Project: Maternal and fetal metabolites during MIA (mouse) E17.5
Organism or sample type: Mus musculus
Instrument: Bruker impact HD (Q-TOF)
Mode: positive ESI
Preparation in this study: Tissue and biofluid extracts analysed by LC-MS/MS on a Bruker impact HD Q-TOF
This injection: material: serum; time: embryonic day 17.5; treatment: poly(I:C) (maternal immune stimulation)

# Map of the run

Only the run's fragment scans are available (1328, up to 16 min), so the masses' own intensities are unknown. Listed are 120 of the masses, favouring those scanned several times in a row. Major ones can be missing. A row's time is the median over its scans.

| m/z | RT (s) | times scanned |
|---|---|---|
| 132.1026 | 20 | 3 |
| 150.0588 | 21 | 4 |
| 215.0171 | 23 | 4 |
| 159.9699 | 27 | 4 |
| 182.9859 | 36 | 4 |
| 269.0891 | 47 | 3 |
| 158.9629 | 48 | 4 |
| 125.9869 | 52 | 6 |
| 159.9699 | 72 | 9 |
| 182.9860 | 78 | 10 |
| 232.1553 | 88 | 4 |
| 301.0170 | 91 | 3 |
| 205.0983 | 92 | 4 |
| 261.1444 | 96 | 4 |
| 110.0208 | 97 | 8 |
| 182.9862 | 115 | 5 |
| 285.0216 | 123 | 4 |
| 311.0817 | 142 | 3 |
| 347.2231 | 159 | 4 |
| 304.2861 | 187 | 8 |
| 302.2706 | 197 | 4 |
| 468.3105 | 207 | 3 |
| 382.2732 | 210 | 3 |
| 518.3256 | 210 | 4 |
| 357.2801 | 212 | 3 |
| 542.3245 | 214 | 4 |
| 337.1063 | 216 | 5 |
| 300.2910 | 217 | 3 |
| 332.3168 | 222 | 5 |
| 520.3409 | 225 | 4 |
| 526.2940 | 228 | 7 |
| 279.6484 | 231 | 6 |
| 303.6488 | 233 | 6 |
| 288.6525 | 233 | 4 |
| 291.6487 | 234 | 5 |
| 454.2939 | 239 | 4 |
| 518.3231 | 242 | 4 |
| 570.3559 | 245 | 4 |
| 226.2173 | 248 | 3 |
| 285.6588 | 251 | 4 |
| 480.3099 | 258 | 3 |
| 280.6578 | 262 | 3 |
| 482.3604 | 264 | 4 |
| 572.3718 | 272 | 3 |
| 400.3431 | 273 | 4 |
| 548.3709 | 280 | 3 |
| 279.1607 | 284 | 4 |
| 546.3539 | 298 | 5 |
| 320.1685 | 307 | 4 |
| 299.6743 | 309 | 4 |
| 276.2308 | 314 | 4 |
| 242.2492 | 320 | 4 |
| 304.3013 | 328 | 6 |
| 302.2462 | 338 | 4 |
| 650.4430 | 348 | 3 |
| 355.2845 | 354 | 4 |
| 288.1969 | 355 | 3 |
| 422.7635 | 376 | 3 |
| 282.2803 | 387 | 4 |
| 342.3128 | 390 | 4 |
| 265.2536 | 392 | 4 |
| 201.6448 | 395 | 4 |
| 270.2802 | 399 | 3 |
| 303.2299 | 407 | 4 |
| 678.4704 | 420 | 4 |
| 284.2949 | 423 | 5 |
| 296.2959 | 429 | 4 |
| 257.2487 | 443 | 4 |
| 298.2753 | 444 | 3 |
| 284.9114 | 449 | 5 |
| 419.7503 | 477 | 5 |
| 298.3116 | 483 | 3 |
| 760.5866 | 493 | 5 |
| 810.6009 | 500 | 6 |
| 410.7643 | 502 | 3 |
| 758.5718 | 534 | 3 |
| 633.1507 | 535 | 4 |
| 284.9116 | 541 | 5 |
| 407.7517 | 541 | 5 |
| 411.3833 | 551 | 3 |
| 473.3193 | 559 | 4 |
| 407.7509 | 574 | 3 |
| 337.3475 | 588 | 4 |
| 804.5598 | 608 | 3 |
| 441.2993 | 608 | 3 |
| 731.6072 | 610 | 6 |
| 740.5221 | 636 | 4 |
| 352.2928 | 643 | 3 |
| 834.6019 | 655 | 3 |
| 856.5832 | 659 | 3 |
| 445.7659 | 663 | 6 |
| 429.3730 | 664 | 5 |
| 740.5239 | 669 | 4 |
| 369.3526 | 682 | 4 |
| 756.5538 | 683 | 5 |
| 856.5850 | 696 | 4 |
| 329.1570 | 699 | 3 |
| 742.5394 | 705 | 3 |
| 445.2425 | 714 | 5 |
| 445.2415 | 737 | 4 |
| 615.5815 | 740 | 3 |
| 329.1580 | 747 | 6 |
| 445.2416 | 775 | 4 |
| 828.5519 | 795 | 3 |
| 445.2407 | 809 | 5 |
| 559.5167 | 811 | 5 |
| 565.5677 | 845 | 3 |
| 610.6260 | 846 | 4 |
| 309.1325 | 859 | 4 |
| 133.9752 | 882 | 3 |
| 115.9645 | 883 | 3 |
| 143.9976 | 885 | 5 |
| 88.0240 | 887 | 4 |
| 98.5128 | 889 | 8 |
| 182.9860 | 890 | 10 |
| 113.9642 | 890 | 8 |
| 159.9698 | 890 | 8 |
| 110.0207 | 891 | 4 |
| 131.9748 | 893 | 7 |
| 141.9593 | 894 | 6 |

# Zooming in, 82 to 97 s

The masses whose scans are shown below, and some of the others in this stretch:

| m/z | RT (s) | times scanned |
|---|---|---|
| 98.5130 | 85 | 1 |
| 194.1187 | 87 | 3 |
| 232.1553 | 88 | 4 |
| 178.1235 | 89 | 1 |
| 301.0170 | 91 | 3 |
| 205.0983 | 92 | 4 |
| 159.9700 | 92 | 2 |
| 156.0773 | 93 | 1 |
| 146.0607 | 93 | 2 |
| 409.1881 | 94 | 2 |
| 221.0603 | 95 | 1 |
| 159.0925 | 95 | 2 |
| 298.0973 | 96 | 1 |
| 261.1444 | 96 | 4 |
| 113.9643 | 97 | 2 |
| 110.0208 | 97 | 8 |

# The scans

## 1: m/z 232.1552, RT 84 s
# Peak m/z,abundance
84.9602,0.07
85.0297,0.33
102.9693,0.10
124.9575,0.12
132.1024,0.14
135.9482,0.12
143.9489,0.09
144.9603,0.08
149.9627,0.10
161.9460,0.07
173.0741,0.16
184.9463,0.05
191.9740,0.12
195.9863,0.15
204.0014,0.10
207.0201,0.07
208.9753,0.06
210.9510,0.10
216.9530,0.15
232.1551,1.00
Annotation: The ion is C11H22NO4+. A better scan would help confirm this.

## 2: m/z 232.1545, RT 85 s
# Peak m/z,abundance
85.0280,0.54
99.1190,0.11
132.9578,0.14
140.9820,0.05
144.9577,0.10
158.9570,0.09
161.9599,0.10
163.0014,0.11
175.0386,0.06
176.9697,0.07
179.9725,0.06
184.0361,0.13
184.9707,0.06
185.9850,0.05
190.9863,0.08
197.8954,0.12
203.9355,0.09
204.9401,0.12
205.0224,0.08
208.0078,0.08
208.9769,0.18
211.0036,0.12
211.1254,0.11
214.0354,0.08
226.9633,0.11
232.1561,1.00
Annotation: Ion formula probably C11H22NO4+.

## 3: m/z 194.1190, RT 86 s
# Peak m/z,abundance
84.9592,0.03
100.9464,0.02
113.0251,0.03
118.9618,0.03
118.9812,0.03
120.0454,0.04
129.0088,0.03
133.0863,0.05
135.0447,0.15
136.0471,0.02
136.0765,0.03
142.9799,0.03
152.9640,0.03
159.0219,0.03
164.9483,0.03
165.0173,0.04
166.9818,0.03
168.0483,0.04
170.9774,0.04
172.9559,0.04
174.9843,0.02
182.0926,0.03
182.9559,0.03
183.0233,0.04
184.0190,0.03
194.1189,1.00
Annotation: The ion is C11H16NO2+. A better scan would help confirm this.

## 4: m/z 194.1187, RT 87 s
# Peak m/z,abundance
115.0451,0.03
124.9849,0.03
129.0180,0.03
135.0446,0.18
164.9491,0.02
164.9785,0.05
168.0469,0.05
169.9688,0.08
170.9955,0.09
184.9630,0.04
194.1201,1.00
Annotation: Precursor loses C3H9N to 135.0446. The ion is C11H16NO2+. A better scan would help confirm this.

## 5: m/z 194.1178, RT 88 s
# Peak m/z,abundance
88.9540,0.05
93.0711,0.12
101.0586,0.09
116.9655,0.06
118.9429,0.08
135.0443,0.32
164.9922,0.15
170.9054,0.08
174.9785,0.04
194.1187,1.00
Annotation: Precursor loses C3H9N to 135.0443. The ion is C11H16NO2+.

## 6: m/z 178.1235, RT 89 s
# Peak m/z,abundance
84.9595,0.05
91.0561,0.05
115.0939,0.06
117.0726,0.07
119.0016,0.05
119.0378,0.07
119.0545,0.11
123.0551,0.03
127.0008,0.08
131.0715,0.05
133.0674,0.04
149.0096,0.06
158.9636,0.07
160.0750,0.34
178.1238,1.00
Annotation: The ion is C11H16NO+. A better scan would help confirm this.

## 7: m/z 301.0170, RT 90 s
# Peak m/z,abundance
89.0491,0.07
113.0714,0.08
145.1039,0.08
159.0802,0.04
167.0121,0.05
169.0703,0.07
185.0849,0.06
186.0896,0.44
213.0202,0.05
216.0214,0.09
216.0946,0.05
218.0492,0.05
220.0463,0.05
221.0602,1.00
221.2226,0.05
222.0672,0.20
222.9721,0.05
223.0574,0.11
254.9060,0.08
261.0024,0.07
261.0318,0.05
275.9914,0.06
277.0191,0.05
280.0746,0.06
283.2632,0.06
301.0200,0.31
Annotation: Precursor loses SO3 to 221.0602. No confident formula. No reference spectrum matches.

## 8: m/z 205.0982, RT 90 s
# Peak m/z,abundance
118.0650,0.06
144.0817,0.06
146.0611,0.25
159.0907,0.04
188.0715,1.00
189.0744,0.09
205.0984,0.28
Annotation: Level 2: Tryptophan | C11H12N2O2 | [M+H]+ | c12ccccc1[nH]cc2CC(N)C(=O)O The spectrum does not separate it from O=C(O)CNCc1c[nH]c2ccccc12. Class: Organoheterocyclic compounds / Indoles and derivatives.

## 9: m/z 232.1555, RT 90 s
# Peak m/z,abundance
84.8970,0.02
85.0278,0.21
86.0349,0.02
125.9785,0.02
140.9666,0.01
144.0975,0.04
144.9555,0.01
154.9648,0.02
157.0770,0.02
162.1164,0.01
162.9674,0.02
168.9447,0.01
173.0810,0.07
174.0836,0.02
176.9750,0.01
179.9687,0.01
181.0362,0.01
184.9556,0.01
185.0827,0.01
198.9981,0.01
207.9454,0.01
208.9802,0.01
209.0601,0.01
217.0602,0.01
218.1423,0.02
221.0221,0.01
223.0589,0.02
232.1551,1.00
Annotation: The ion is C11H22NO4+.

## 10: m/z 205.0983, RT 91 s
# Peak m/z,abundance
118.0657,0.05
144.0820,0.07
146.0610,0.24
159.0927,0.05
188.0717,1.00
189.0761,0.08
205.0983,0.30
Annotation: [M+H]+, C11H12N2O2, NC(Cc1c[nH]c2ccccc12)C(=O)O, Tryptophan [level 2] Ambiguous: O=C(O)CNCc1c[nH]c2ccccc12 fits too. Compound class: Organoheterocyclic compounds / Indoles and derivatives.

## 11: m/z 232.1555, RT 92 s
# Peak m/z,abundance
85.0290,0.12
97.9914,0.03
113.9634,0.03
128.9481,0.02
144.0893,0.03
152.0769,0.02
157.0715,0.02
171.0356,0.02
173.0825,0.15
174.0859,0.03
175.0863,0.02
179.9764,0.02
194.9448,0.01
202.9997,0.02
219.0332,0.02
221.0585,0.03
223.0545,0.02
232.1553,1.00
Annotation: Precursor loses C3H9N to 173.0825. The ion is C11H22NO4+.

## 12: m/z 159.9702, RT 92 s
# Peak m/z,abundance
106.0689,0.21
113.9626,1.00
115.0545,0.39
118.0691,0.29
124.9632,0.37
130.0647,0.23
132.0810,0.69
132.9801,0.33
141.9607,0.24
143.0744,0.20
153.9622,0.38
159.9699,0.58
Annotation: Precursor loses H2O to 141.9607. Ion formula probably C4H2NO4S+. A better scan would help confirm this.

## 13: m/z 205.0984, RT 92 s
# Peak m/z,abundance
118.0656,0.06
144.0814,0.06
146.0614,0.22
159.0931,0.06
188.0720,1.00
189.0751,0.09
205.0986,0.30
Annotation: C11H12N2O2, seen as [M+H]+. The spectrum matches Tryptophan, c1ccc2[nH]cc(CC(N)C(=O)O)c2c1 (MSI level 2). Alternative with the same formula: O=C(O)CNCc1c[nH]c2ccccc12. Belongs to Indoles and derivatives.

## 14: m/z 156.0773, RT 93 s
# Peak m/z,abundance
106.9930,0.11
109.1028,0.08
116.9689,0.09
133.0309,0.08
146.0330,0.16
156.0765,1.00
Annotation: Ion formula probably C6H10N3O2+.

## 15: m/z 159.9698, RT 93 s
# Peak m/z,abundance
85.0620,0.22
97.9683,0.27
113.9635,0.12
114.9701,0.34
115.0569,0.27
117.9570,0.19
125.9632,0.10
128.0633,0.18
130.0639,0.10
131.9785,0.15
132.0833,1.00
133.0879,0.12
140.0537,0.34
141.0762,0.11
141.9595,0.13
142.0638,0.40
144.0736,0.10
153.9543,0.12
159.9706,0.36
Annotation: Precursor loses H2O to 141.9595. Ion formula probably C4H2NO4S+. A better scan would help confirm this.

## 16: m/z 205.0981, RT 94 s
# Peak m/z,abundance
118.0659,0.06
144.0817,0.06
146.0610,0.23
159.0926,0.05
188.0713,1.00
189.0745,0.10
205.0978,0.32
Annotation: Tryptophan, C11H12N2O2, [M+H]+, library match (level 2). SMILES NC(Cc1c[nH]c2ccccc12)C(=O)O The spectrum does not separate it from O=C(O)CNCc1c[nH]c2ccccc12. Compound class: Organoheterocyclic compounds / Indoles and derivatives.

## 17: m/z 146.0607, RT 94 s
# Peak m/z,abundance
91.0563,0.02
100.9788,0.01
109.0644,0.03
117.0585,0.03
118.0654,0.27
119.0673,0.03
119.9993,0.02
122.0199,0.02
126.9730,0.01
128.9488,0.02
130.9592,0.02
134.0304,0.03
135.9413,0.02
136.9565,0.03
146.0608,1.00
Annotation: Precursor loses CO to 118.0654. The ion is C9H8NO+. Likely class: Indoles and derivatives. A better scan would help confirm this.

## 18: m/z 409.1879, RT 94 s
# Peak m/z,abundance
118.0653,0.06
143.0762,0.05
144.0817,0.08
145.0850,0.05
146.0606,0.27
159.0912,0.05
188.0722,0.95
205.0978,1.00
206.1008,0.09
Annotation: Appears at about the same time as scan 8, and the two masses fit one molecule, C11H12N2O2, as [M+H]+ there and [2M+H]+ here. So this ion is probably C22H25N4O4+.

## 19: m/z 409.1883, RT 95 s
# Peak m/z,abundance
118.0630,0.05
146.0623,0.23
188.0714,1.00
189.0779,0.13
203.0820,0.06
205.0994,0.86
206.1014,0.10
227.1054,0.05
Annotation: Elutes with scan 8, and together they fit one molecule, C11H12N2O2, as [M+H]+ there and [2M+H]+ here. The ion is then C22H25N4O4+.

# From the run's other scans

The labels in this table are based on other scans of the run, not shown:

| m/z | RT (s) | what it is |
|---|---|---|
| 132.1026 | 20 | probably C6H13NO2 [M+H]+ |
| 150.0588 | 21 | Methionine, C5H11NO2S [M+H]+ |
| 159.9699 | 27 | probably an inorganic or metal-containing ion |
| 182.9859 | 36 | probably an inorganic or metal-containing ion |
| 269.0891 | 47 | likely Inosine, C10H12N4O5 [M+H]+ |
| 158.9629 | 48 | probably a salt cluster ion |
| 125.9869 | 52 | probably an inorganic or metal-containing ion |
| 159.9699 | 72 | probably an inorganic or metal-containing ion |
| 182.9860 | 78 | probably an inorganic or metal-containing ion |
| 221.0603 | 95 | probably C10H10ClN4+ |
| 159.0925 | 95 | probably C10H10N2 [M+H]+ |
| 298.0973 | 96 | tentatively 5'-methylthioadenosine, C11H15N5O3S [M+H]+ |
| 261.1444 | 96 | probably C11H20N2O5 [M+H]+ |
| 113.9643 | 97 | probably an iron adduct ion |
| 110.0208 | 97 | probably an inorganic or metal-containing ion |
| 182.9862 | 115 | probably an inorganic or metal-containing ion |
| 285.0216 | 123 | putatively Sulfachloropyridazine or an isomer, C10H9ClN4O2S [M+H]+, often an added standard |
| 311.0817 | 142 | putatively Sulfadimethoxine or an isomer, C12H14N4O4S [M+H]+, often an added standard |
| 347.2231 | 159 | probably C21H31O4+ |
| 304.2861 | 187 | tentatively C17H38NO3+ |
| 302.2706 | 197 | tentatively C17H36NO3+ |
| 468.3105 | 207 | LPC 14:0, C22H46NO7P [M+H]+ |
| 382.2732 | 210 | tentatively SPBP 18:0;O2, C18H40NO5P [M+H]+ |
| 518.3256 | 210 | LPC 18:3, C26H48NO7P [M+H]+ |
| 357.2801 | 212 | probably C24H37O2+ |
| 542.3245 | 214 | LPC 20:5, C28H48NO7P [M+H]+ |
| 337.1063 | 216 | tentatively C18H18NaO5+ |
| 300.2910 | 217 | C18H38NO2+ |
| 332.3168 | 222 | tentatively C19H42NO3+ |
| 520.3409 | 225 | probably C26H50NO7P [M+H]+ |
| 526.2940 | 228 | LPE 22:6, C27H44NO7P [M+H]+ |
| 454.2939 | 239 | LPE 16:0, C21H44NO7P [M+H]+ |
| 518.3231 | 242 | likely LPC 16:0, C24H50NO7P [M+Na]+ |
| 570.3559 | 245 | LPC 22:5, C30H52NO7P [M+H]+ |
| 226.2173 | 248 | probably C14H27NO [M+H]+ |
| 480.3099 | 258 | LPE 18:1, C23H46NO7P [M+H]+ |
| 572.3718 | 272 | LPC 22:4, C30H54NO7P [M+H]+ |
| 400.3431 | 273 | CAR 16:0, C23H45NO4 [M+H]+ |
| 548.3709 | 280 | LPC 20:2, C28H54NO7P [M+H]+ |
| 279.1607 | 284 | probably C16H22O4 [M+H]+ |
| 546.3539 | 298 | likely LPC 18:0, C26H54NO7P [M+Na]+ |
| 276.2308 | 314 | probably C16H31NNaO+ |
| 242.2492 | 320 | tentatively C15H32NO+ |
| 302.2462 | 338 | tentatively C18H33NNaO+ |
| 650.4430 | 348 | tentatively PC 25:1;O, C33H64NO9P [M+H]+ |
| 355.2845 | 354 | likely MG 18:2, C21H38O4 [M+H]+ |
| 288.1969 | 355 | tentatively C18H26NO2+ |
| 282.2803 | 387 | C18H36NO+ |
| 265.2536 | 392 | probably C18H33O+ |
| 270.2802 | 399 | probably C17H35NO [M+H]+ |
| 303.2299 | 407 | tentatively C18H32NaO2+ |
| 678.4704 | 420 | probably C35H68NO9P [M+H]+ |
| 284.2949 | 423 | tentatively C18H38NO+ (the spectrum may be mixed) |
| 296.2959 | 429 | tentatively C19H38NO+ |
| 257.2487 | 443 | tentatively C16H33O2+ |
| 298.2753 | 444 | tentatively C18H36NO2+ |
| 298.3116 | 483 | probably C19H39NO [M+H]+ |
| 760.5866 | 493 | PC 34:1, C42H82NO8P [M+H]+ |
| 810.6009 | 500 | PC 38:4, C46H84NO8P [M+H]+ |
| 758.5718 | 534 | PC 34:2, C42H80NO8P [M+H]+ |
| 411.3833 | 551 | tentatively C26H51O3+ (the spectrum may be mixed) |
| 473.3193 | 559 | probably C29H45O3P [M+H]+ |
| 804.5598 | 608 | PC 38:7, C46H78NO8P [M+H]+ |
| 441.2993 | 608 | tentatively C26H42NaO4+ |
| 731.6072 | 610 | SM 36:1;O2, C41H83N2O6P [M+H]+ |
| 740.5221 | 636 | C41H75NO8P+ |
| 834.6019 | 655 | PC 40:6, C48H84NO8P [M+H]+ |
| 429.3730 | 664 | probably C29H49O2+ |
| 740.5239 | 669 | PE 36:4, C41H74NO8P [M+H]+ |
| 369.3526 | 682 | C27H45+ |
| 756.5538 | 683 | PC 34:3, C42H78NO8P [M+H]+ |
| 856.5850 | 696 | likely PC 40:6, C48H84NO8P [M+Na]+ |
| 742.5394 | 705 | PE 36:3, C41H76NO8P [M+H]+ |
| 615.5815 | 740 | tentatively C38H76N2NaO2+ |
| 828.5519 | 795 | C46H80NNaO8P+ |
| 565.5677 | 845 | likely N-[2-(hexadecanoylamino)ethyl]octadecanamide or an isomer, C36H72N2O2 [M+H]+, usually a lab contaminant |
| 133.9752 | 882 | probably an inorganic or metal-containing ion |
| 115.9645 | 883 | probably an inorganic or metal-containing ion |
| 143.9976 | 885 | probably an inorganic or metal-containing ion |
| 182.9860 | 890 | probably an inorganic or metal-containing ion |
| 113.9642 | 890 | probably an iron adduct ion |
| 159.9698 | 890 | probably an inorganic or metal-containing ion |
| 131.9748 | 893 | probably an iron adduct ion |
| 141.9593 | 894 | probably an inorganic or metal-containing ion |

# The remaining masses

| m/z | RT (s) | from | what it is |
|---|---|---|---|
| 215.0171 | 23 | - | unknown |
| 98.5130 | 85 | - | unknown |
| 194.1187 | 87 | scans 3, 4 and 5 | probably C11H16NO2+ |
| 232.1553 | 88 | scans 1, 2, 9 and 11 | probably C11H22NO4+ |
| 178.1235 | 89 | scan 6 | probably C11H16NO+ |
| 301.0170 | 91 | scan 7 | unknown |
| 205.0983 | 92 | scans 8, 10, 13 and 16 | putatively Tryptophan or an isomer, C11H12N2O2 [M+H]+ |
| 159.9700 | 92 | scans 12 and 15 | tentatively C4H2NO4S+ |
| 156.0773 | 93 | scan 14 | tentatively C6H10N3O2+ |
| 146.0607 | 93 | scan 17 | probably C9H8NO+ |
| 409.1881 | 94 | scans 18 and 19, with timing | probably [2M+H]+ of the molecule that gives 205.0983 (putatively Tryptophan or an isomer) |
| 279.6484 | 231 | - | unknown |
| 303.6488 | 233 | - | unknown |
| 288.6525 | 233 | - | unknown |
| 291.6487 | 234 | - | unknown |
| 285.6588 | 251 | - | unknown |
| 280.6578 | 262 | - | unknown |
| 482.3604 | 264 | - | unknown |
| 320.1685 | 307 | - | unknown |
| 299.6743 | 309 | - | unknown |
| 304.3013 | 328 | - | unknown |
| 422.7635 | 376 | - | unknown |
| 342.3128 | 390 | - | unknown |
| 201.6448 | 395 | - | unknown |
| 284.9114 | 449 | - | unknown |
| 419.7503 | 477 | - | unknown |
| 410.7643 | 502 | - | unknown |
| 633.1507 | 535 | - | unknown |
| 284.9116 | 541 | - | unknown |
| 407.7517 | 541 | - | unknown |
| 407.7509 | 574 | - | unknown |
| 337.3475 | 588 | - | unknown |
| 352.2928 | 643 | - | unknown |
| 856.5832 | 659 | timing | probably [M+Na]+ of the molecule that gives 834.6019 (PC 40:6) |
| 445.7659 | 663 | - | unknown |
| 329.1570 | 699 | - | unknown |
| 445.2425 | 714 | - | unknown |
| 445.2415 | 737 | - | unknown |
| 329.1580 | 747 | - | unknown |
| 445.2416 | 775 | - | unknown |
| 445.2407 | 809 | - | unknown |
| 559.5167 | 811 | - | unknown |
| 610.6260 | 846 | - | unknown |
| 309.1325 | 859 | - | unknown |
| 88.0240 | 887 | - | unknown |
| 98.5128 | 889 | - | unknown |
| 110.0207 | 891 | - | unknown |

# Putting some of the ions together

- At 92 s, 2 masses probably come from one molecule, putatively Tryptophan or an isomer (C11H12N2O2): 205.0983 [M+H]+ and 409.1881 [2M+H]+.
- At 655 s, 2 masses probably come from one molecule, PC 40:6 (C48H84NO8P): 834.6019 [M+H]+ and 856.5832 [M+Na]+.